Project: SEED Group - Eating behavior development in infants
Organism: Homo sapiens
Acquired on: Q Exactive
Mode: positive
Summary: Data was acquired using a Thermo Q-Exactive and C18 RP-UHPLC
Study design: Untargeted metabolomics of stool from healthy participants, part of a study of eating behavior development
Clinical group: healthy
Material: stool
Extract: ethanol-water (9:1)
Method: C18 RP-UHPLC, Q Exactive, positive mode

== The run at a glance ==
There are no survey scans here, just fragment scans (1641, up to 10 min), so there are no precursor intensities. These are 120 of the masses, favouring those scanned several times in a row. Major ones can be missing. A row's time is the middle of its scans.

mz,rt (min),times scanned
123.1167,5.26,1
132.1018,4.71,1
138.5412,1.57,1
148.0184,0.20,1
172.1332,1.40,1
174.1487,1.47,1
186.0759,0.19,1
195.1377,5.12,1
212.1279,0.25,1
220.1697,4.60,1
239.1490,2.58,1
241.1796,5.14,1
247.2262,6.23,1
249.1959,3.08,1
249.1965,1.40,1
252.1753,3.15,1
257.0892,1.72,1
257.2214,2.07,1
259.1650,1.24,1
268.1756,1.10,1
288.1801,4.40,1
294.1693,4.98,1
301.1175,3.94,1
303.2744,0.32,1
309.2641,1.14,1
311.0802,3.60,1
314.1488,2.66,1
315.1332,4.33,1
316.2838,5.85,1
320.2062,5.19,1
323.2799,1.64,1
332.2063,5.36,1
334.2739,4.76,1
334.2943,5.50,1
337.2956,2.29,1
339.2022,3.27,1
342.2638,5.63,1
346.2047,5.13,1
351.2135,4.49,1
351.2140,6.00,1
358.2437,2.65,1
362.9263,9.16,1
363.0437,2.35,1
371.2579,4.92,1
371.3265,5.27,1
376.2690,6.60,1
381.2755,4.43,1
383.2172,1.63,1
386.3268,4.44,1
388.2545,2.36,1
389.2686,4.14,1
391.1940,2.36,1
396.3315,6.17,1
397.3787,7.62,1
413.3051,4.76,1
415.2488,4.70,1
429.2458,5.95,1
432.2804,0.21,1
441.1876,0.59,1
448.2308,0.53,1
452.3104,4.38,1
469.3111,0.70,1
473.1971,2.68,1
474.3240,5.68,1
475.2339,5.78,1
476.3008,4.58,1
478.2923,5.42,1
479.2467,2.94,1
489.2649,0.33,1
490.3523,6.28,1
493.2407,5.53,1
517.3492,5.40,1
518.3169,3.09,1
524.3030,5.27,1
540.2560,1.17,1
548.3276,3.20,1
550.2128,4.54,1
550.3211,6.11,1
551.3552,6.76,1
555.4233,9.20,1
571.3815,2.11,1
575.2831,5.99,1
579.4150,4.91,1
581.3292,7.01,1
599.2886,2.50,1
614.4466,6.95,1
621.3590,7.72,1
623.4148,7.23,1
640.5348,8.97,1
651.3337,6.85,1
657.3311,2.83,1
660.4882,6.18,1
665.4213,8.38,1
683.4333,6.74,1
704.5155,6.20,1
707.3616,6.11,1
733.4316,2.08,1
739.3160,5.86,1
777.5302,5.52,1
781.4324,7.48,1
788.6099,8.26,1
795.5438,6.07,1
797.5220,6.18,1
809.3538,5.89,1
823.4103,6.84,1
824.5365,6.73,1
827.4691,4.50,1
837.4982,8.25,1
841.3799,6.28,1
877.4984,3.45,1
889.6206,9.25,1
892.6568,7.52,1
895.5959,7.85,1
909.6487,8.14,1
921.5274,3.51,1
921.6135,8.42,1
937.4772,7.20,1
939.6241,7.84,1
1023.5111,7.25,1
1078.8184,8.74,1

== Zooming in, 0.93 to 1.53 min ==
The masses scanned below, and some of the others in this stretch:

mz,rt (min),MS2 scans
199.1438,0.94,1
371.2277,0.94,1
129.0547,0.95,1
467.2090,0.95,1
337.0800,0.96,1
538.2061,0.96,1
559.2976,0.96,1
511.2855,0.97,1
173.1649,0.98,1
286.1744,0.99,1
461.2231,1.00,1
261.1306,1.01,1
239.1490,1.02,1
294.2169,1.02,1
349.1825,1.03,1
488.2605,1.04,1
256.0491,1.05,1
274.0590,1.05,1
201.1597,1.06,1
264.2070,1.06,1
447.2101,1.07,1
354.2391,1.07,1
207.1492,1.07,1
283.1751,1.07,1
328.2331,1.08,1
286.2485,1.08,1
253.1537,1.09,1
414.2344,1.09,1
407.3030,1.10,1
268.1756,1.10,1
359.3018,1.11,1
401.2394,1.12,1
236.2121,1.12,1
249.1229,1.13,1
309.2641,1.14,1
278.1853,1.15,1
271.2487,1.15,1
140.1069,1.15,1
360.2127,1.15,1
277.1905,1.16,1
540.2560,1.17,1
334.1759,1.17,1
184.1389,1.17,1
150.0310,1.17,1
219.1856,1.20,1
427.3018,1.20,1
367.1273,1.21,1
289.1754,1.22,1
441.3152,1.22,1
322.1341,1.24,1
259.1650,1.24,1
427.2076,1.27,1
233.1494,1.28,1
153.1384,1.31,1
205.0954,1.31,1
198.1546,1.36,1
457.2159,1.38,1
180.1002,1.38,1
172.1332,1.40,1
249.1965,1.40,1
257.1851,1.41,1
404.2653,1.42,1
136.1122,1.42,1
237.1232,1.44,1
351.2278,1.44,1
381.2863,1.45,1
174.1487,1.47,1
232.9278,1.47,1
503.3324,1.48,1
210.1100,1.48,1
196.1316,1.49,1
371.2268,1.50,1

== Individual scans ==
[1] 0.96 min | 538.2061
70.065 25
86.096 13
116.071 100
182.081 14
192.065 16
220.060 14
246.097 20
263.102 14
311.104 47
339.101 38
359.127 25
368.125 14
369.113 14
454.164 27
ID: Ion C21H36N3O11S+, likely [M+H]+ of C21H35N3O11S; structure open. Confidence 0.92.
Fragment ions:
- m/z 454.164 C20H28N3O7S+
- m/z 369.113 C12H21N2O11+ (C9H15NS lost)
- m/z 359.127 C15H23N2O6S+ (C6H13NO5 lost)
- m/z 263.102 C13H15N2O4+
- m/z 246.097 C10H16NO6+
- m/z 220.060 C11H10NO4+
- m/z 192.065 C10H10NO3+
- m/z 182.081 C9H12NO3+
- m/z 116.071 C5H10NO2+
- m/z 86.096 C5H12N+
- m/z 70.065 C4H8N+
Structure candidates for C21H35N3O11S [M+H]+, most likely first:
- CSCCC(NC(=O)C(CCC(=O)O)NCC(=O)C(O)C(O)C(O)CO)C(=O)N1CCCC1C(=O)O (in silico) (21%)
- none of these (79%)

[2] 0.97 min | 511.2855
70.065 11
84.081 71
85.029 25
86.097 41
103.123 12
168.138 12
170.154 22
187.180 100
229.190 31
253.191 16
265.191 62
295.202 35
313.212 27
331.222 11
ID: Best ion formula, uncertain: C23H39N6O7+. The call may need more than this one scan. Confidence 0.54.
Fragment ions:
- m/z 313.212 C16H29N2O4+ (C7H10N4O3 lost)
- m/z 295.202 C16H27N2O3+
- m/z 265.191 C15H25N2O2+
- m/z 253.191 C14H25N2O2+
- m/z 229.190 C12H25N2O2+
- m/z 187.180 C10H23N2O+
- m/z 170.154 C10H20NO+
- m/z 168.138 C10H18NO+
- m/z 103.123 C5H15N2+
- m/z 86.097 C5H12N+
- m/z 85.029 C4H5O2+
- m/z 84.081 C5H10N+
- m/z 70.065 C4H8N+

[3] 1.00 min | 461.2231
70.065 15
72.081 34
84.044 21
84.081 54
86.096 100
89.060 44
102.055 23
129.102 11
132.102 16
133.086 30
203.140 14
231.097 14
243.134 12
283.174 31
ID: Ion C19H33N4O9+, likely [M+H]+ of C19H32N4O9; structure open. Confidence 0.90. Likely class: Polypeptides. This scan alone may not settle the call.
Fragment ions:
- m/z 283.174 C12H27O7+ (C7H6N4O2 lost)
- m/z 243.134 C11H19N2O4+
- m/z 231.097 C9H15N2O5+
- m/z 203.140 C9H19N2O3+
- m/z 132.102 C6H14NO2+
- m/z 129.102 C6H13N2O+
- m/z 102.055 C4H8NO2+
- m/z 89.060 C4H9O2+
- m/z 86.096 C5H12N+
- m/z 84.081 C5H10N+
- m/z 84.044 C4H6NO+
- m/z 72.081 C4H10N+
- m/z 70.065 C4H8N+

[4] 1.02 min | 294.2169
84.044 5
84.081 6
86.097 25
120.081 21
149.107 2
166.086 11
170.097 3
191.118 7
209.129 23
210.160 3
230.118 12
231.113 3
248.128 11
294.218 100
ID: Best ion formula, uncertain: C16H28N3O2+. Confidence 0.58.
Fragment ions:
- m/z 294.218 C16H28N3O2+ precursor
- m/z 210.160 C11H20N3O+ (C5H8O lost)
- m/z 209.129 C11H17N2O2+ (C5H11N lost)
- m/z 191.118 C11H15N2O+ (C5H13NO lost)
- m/z 166.086 C9H12NO2+ (C7H16N2 lost)
- m/z 149.107 C9H13N2+ (C7H15NO2 lost)
- m/z 120.081 C8H10N+ (C8H18N2O2 lost)
- m/z 86.097 C5H12N+
- m/z 84.081 C5H10N+
- m/z 84.044 C4H6NO+

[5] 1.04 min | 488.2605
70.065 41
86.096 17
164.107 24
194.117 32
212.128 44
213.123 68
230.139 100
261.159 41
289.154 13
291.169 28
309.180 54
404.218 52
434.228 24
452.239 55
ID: Ion C22H38N3O9+, likely [M+H]+ of C22H37N3O9; structure open. Confidence 0.84.
Fragment ions:
- m/z 452.239 C22H34N3O7+ (2 H2O lost)
- m/z 434.228 C22H32N3O6+ (3 H2O lost)
- m/z 404.218 C21H30N3O5+
- m/z 309.180 C16H25N2O4+ (C6H13NO5 lost)
- m/z 291.169 C16H23N2O3+ (C6H15NO6 lost)
- m/z 261.159 C15H21N2O2+
- m/z 230.139 C11H20NO4+
- m/z 213.123 C10H17N2O3+
- m/z 212.128 C11H18NO3+
- m/z 194.117 C11H16NO2+
- m/z 164.107 C10H14NO+
- m/z 86.096 C5H12N+
- m/z 70.065 C4H8N+
Structure candidates for C22H37N3O9 [M+H]+, most likely first:
- CC(C)CC(NCC(=O)C(O)C(O)C(O)CO)C(=O)N1CCCC1C(=O)N1CCCC1C(=O)O (in silico) (9%)
- CCC(C)C(NCC(=O)C(O)C(O)C(O)CO)C(=O)N1CCCC1C(=O)N1CCCC1C(=O)O (in silico) (5%)
- none of these (86%)

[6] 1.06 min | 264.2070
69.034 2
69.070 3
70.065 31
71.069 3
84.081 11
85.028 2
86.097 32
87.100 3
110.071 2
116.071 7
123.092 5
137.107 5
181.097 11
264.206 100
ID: Best ion formula, uncertain: C15H26N3O+. This ion alone may not settle the call. Confidence 0.57.
Fragment ions:
- m/z 264.206 C15H26N3O+ precursor
- m/z 137.107 C8H13N2+ (C7H13NO lost)
- m/z 123.092 C7H11N2+ (C8H15NO lost)
- m/z 110.071 C5H8N3+ (C10H18O lost)
- m/z 86.097 C5H12N+ (C10H14N2O lost)
- m/z 84.081 C5H10N+ (C10H16N2O lost)
- m/z 70.065 C4H8N+ (C11H18N2O lost)
- m/z 69.070 C5H9+ (C10H17N3O lost)
- m/z 69.034 C4H5O+ (C11H21N3 lost)

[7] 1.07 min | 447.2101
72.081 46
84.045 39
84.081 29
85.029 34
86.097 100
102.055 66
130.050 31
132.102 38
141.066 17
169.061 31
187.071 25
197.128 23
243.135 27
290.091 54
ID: Ion C18H31N4O9+, likely [M+H]+ of C18H30N4O9; structure open. Confidence 0.88. Likely class: Polypeptides.
Fragment ions:
- m/z 243.135 C11H19N2O4+
- m/z 197.128 C10H17N2O2+
- m/z 187.071 C7H11N2O4+
- m/z 169.061 C7H9N2O3+
- m/z 141.066 C6H9N2O2+
- m/z 132.102 C6H14NO2+
- m/z 130.050 C5H8NO3+
- m/z 102.055 C4H8NO2+
- m/z 86.097 C5H12N+
- m/z 85.029 C4H5O2+
- m/z 84.081 C5H10N+
- m/z 84.045 C4H6NO+
- m/z 72.081 C4H10N+

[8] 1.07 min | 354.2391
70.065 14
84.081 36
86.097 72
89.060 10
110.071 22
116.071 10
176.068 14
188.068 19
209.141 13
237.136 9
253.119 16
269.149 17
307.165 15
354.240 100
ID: Tentative formulas, best first: C18H32N3O4+, score 0.11. Low-mass fragments fit 116.071 C5H10NO2+, 110.071 C5H8N3+, 89.060 C4H9O2+, 86.097 C5H12N+, 84.081 C5H10N+, 70.065 C4H8N+. Possible markers: 110.071 (histidine immonium), 86.097 (leucine or isoleucine immonium), 84.081 (lysine or pipecolate immonium).

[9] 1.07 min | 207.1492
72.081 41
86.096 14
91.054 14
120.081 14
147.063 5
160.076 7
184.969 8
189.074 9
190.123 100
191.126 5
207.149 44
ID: Composition C12H19N2O+; not identified further. Confidence 1.00. Likely class: Benzene and substituted derivatives.
Fragment ions:
- m/z 207.149 C12H19N2O+ precursor
- m/z 190.123 C12H16NO+ (NH3 lost)
- m/z 120.081 C8H10N+ (C4H9NO lost)
- m/z 91.054 C7H7+ (C5H12N2O lost)
- m/z 86.096 C5H12N+ (C7H7NO lost)
- m/z 72.081 C4H10N+ (C8H9NO lost)

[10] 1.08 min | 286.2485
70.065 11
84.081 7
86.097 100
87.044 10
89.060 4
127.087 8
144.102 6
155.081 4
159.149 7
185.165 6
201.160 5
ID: Tentative formulas, best first: C15H32N3O2+, score 0.28. Low-mass fragments fit 159.149 C8H19N2O+, 144.102 C7H14NO2+, 127.087 C6H11N2O+, 87.044 C4H7O2+, 86.097 C5H12N+, 84.081 C5H10N+, 70.065 C4H8N+. Possible markers: 86.097 (leucine or isoleucine immonium).

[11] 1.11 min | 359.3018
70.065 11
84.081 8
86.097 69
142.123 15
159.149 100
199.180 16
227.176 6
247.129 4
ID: Tentative formulas, best first: C18H39N4O3+, score 0.15. Low-mass fragments fit 159.149 C8H19N2O+, 142.123 C8H16NO+, 86.097 C5H12N+, 84.081 C5H10N+, 70.065 C4H8N+. Possible markers: 86.097 (leucine or isoleucine immonium).

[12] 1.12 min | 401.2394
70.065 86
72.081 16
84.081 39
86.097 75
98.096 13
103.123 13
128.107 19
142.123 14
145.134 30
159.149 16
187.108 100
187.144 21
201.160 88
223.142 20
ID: Ion C18H33N4O6+, likely [M+H]+ of C18H32N4O6; structure open. Confidence 0.75.
Fragment ions:
- m/z 201.160 C10H21N2O2+
- m/z 187.144 C9H19N2O2+
- m/z 187.108 C8H15N2O3+
- m/z 159.149 C8H19N2O+
- m/z 145.134 C7H17N2O+
- m/z 142.123 C8H16NO+
- m/z 128.107 C7H14NO+
- m/z 103.123 C5H15N2+
- m/z 98.096 C6H12N+
- m/z 86.097 C5H12N+
- m/z 84.081 C5H10N+
- m/z 72.081 C4H10N+
- m/z 70.065 C4H8N+
Structure candidates, most likely first:
- CCCNC(=O)C1OC1C(=O)NC(C(=O)N1CCCC1C(=O)O)C(C)CC as [M+NH4]+ (6%)
- CCC(C)C(NC(=O)C(NC(=O)C1CCCN1)C(C)O)C(=O)NC(C)C(=O)O as [M+H]+ (in silico) (4%)
- CC(C)CC(N)C(=O)NC(C(=O)N1CCCC1C(=O)NC(C)C(=O)O)C(C)O as [M+H]+ (in silico) (3%)
- CCC(C)C(NC(=O)C(N)C(C)O)C(=O)N1CCCC1C(=O)NC(C)C(=O)O as [M+H]+ (in silico) (3%)
- none of these (84%)

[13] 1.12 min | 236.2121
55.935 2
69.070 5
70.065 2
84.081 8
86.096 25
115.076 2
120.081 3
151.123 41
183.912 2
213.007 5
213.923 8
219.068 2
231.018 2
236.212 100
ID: Best ion formula, uncertain: C14H26N3+. The call may need more than this one scan. Confidence 0.83.
Fragment ions:
- m/z 236.212 C14H26N3+ precursor
- m/z 151.123 C9H15N2+ (C5H11N lost)
- m/z 120.081 C8H10N+ (C6H16N2 lost)
- m/z 86.096 C5H12N+ (C9H14N2 lost)
- m/z 84.081 C5H10N+ (C9H16N2 lost)
- m/z 70.065 C4H8N+ (C10H18N2 lost)
- m/z 69.070 C5H9+ (C9H17N3 lost)

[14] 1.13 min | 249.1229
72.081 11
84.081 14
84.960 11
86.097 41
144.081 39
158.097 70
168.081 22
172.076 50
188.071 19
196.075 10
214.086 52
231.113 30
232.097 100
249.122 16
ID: Composition C13H17N2O3+; not identified further. Confidence 0.94.
Fragment ions:
- m/z 249.122 C13H17N2O3+ precursor
- m/z 232.097 C13H14NO3+ (NH3 lost)
- m/z 231.113 C13H15N2O2+ (H2O lost)
- m/z 214.086 C13H12NO2+ (H2O + NH3 lost)
- m/z 196.075 C13H10NO+ (2 H2O + NH3 lost)
- m/z 188.071 C11H10NO2+ (C2H7NO lost)
- m/z 172.076 C11H10NO+ (C2H7NO2 lost)
- m/z 168.081 C12H10N+
- m/z 158.097 C11H12N+ (C2H5NO3 lost)
- m/z 144.081 C10H10N+ (C3H7NO3 lost)
- m/z 86.097 C5H12N+ (C8H5NO3 lost)
- m/z 84.081 C5H10N+ (C8H7NO3 lost)
- m/z 72.081 C4H10N+ (C9H7NO3 lost)
Structure candidates for C13H16N2O3 [M+H]+, most likely first:
- 2-amino-3-[2-(2-hydroxyethyl)-1H-indol-3-yl]propanoic acid, NC(Cc1c(CCO)[nH]c2ccccc12)C(=O)O (20%)
- none of these (80%)

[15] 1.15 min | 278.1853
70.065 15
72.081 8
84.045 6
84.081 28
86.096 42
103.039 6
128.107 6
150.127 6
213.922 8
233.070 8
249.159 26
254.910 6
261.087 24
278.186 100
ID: Best ion formula, uncertain: C15H24N3O2+. Confidence 0.80.
Fragment ions:
- m/z 278.186 C15H24N3O2+ precursor
- m/z 249.159 C14H21N2O2+ (CH3N lost)
- m/z 150.127 C10H16N+ (C5H8N2O2 lost)
- m/z 128.107 C7H14NO+ (C8H10N2O lost)
- m/z 86.096 C5H12N+ (C10H12N2O2 lost)
- m/z 84.081 C5H10N+ (C10H14N2O2 lost)
- m/z 84.045 C4H6NO+ (C11H18N2O lost)
- m/z 72.081 C4H10N+
- m/z 70.065 C4H8N+

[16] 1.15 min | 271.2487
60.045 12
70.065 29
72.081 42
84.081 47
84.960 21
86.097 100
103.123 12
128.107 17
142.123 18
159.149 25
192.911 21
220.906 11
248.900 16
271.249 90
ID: Tentative formulas, best first: C14H31N4O+, score 0.13. Low-mass fragments fit 159.149 C8H19N2O+, 142.123 C8H16NO+, 103.123 C5H15N2+, 86.097 C5H12N+, 84.081 C5H10N+, 72.081 C4H10N+, 70.065 C4H8N+, 60.045 C2H6NO+. Possible markers: 86.097 (leucine or isoleucine immonium), 84.081 (lysine or pipecolate immonium), 70.065 (proline immonium).

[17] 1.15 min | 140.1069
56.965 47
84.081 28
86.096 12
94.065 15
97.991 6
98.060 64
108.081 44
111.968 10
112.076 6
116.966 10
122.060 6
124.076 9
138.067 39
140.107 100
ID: Ion C8H14NO+, likely [M+H]+ of C8H13NO; structure open. Confidence 0.91.
Fragment ions:
- m/z 140.107 C8H14NO+ precursor
- m/z 124.076 C7H10NO+ (CH4 lost)
- m/z 112.076 C6H10NO+ (C2H4 lost)
- m/z 108.081 C7H10N+ (CH4O lost)
- m/z 98.060 C5H8NO+ (C3H6 lost)
- m/z 94.065 C6H8N+ (C2H6O lost)
- m/z 86.096 C5H12N+ (C3H2O lost)
- m/z 84.081 C5H10N+ (C3H4O lost)

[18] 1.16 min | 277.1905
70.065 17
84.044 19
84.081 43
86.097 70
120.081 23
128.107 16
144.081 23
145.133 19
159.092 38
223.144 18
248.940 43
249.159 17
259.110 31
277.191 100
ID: Best ion formula, uncertain: C16H25N2O2+. Confidence 0.83.
Fragment ions:
- m/z 277.191 C16H25N2O2+ precursor
- m/z 249.159 C14H21N2O2+ (C2H4 lost)
- m/z 223.144 C12H19N2O2+ (C4H6 lost)
- m/z 159.092 C10H11N2+ (C6H14O2 lost)
- m/z 145.133 C7H17N2O+ (C9H8O lost)
- m/z 144.081 C10H10N+ (C6H15NO2 lost)
- m/z 128.107 C7H14NO+ (C9H11NO lost)
- m/z 120.081 C8H10N+ (C8H15NO2 lost)
- m/z 86.097 C5H12N+ (C11H13NO2 lost)
- m/z 84.081 C5H10N+ (C11H15NO2 lost)
- m/z 84.044 C4H6NO+ (C12H19NO lost)
- m/z 70.065 C4H8N+

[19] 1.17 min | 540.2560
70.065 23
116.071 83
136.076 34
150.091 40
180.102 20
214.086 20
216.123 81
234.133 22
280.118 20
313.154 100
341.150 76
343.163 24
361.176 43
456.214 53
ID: Ion C25H38N3O10+, likely [M+H]+ of C25H37N3O10; structure open. Confidence 0.90. Likely class: Carboxylic acids and derivatives.
Fragment ions:
- m/z 456.214 C24H30N3O6+
- m/z 361.176 C19H25N2O5+ (C6H13NO5 lost)
- m/z 343.163 C16H25NO7+•
- m/z 313.154 C18H21N2O3+
- m/z 280.118 C14H18NO5+
- m/z 234.133 C10H20NO5+
- m/z 216.123 C10H18NO4+
- m/z 214.086 C13H12NO2+
- m/z 180.102 C10H14NO2+
- m/z 150.091 C9H12NO+
- m/z 136.076 C8H10NO+
- m/z 116.071 C5H10NO2+
- m/z 70.065 C4H8N+
Structure candidates for C25H37N3O10 [M+H]+, most likely first:
- CC(C)C(NCC(=O)C(O)C(O)C(O)CO)C(=O)NC(Cc1ccc(O)cc1)C(=O)N1CCCC1C(=O)O (in silico) (11%)
- CC(C)C(NC(=O)C(Cc1ccc(O)cc1)NCC(=O)C(O)C(O)C(O)CO)C(=O)N1CCCC1C(=O)O (in silico) (6%)
- none of these (83%)

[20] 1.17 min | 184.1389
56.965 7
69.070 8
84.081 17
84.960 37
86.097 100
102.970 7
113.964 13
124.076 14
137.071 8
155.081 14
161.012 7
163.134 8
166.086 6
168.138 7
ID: Unknown.

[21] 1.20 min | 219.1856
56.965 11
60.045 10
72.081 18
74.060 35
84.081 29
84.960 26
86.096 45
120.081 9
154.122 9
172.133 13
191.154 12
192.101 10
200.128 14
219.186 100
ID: Neutral losses: C2H4 to 191.154. Low-mass fragments fit 120.081 C8H10N+, 86.096 C5H12N+, 84.081 C5H10N+, 72.081 C4H10N+. Possible markers: 120.081 (phenylalanine immonium), 86.096 (leucine or isoleucine immonium), 84.081 (lysine or pipecolate immonium).

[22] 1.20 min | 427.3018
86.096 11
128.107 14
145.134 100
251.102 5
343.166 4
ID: Tentative formulas, best first: C20H39N6O4+, score 0.12. Low-mass fragments fit 145.134 C7H17N2O+, 128.107 C7H14NO+, 86.096 C5H12N+.

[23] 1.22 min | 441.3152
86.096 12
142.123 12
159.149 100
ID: Tentative formulas, best first: C24H45N2O3S+, score 0.22. Low-mass fragments fit 159.149 C8H19N2O+, 142.123 C8H16NO+, 86.096 C5H12N+.

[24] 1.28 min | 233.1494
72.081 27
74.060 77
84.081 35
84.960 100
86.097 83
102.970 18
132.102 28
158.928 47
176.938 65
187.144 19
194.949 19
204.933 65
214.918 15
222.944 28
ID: Ion C10H21N2O4+, likely [M+H]+ of C10H20N2O4; structure open.

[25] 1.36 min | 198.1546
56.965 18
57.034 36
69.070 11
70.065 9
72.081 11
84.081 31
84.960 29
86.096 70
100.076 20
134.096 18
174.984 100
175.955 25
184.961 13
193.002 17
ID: Unknown.

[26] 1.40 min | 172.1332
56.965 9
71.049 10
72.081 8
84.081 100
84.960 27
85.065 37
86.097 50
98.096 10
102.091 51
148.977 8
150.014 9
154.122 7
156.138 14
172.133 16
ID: Ion C9H18NO2+, likely [M+H]+ of C9H17NO2; structure open. Confidence 0.84.
Fragment ions:
- m/z 172.133 C9H18NO2+ precursor
- m/z 154.122 C9H16NO+ (H2O lost)
- m/z 102.091 C5H12NO+ (C4H6O lost)
- m/z 98.096 C6H12N+ (C3H6O2 lost)
- m/z 86.097 C5H12N+ (C4H6O2 lost)
- m/z 85.065 C5H9O+ (C4H9NO lost)
- m/z 84.081 C5H10N+ (C4H8O2 lost)
- m/z 72.081 C4H10N+ (C5H8O2 lost)
- m/z 71.049 C4H7O+ (C5H11NO lost)

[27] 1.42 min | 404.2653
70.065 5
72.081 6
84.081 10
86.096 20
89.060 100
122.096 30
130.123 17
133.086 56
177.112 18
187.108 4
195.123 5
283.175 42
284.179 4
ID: Tentative formulas, best first: C20H38NO7+, score 0.37. Low-mass fragments fit 130.123 C7H16NO+, 122.096 C8H12N+, 89.060 C4H9O2+, 86.096 C5H12N+, 84.081 C5H10N+, 72.081 C4H10N+, 70.065 C4H8N+. Possible markers: 89.060 (polyethylene glycol unit), 86.096 (leucine or isoleucine immonium).

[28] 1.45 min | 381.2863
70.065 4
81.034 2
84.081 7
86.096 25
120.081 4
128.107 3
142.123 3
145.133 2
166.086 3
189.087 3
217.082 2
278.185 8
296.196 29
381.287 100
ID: Tentative formulas, best first: C20H37N4O3+, score 0.21. Low-mass fragments fit 142.123 C8H16NO+, 128.107 C7H14NO+, 120.081 C8H10N+, 86.096 C5H12N+, 84.081 C5H10N+, 81.034 C5H5O+, 70.065 C4H8N+. Possible markers: 86.096 (leucine or isoleucine immonium), 84.081 (lysine or pipecolate immonium).

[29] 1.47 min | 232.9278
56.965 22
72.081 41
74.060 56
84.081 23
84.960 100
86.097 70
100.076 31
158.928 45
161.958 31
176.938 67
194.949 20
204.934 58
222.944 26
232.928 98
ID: Reads as inorganic or metal-containing ion. Confidence 0.80.

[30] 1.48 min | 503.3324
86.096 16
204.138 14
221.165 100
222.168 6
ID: Tentative formulas, best first: C25H47N2O8+, score 0.49. Low-mass fragments fit 86.096 C5H12N+. Possible markers: 86.096 (leucine or isoleucine immonium).

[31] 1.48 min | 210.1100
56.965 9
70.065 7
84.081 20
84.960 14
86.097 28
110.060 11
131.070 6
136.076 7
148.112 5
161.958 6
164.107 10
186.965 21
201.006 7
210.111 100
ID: Composition C9H17NNaO3+; not identified further. This ion alone may not settle the call.

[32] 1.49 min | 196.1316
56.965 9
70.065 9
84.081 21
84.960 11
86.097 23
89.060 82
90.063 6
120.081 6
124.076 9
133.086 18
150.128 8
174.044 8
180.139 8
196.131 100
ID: Ion C9H19NNaO2+, likely [M+Na]+ of C9H19NO2; structure open. This ion alone may not settle the call. Confidence 0.77.
Fragment ions:
- m/z 196.131 C9H19NNaO2+ precursor
- m/z 86.097 C5H12N+ (C4H7NaO2 lost)
- m/z 84.081 C5H10N+ (C4H9NaO2 lost)
- m/z 70.065 C4H8N+ (C5H11NaO2 lost)

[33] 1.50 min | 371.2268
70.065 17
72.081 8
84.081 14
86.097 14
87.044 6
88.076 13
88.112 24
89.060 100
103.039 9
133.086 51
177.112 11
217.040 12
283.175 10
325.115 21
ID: Low-mass fragments fit 103.039 C4H7O3+, 89.060 C4H9O2+, 88.112 C5H14N+, 88.076 C4H10NO+, 87.044 C4H7O2+, 86.097 C5H12N+, 84.081 C5H10N+, 72.081 C4H10N+, 70.065 C4H8N+. Possible markers: 89.060 (polyethylene glycol unit), 70.065 (proline immonium).

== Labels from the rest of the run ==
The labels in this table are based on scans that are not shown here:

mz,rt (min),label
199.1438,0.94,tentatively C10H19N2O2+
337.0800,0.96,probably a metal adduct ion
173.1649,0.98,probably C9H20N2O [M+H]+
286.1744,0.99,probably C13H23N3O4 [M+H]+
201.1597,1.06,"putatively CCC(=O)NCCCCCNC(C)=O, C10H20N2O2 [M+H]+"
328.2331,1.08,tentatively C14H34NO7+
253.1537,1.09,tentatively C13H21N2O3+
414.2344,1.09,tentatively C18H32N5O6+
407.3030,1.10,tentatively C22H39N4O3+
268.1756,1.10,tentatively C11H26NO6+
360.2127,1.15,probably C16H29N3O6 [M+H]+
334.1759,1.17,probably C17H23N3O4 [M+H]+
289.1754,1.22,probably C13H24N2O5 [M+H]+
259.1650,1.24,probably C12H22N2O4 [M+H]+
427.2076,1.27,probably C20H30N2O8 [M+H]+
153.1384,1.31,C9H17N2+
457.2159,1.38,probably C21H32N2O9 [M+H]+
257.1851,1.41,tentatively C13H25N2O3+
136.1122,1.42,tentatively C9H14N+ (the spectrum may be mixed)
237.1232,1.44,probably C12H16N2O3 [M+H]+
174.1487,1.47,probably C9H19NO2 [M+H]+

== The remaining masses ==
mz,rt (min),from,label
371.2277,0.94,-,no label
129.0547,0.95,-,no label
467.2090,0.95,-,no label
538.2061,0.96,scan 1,probably C21H35N3O11S [M+H]+
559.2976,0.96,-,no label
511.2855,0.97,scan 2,tentatively C23H39N6O7+
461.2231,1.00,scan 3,probably C19H32N4O9 [M+H]+
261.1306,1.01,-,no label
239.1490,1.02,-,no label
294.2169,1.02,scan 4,tentatively C16H28N3O2+
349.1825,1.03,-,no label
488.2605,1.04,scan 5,probably C22H37N3O9 [M+H]+
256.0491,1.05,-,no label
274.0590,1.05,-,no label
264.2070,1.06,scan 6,tentatively C15H26N3O+
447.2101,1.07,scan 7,probably C18H30N4O9 [M+H]+
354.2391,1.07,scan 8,no label
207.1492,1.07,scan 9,C12H19N2O+
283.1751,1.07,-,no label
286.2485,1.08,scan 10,no label
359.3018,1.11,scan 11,no label
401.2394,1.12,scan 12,probably C18H32N4O6 [M+H]+
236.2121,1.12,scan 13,tentatively C14H26N3+
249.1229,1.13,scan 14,C13H17N2O3+
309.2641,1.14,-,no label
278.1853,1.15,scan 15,tentatively C15H24N3O2+
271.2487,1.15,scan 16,no label
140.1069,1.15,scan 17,probably C8H13NO [M+H]+
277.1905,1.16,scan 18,tentatively C16H25N2O2+
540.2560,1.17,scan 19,probably C25H37N3O10 [M+H]+
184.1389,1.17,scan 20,no label
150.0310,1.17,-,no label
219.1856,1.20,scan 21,no label
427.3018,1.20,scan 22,no label
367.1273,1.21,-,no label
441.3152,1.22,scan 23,no label
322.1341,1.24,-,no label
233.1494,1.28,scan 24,probably C10H20N2O4 [M+H]+
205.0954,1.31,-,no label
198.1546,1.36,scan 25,no label
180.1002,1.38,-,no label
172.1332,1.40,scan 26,probably C9H17NO2 [M+H]+
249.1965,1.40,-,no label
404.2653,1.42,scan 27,no label
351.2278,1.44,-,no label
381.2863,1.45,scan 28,no label
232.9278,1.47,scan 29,probably an inorganic or metal-containing ion
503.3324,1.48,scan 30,no label
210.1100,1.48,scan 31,probably C9H17NNaO3+
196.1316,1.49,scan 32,probably C9H19NO2 [M+Na]+
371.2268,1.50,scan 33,no label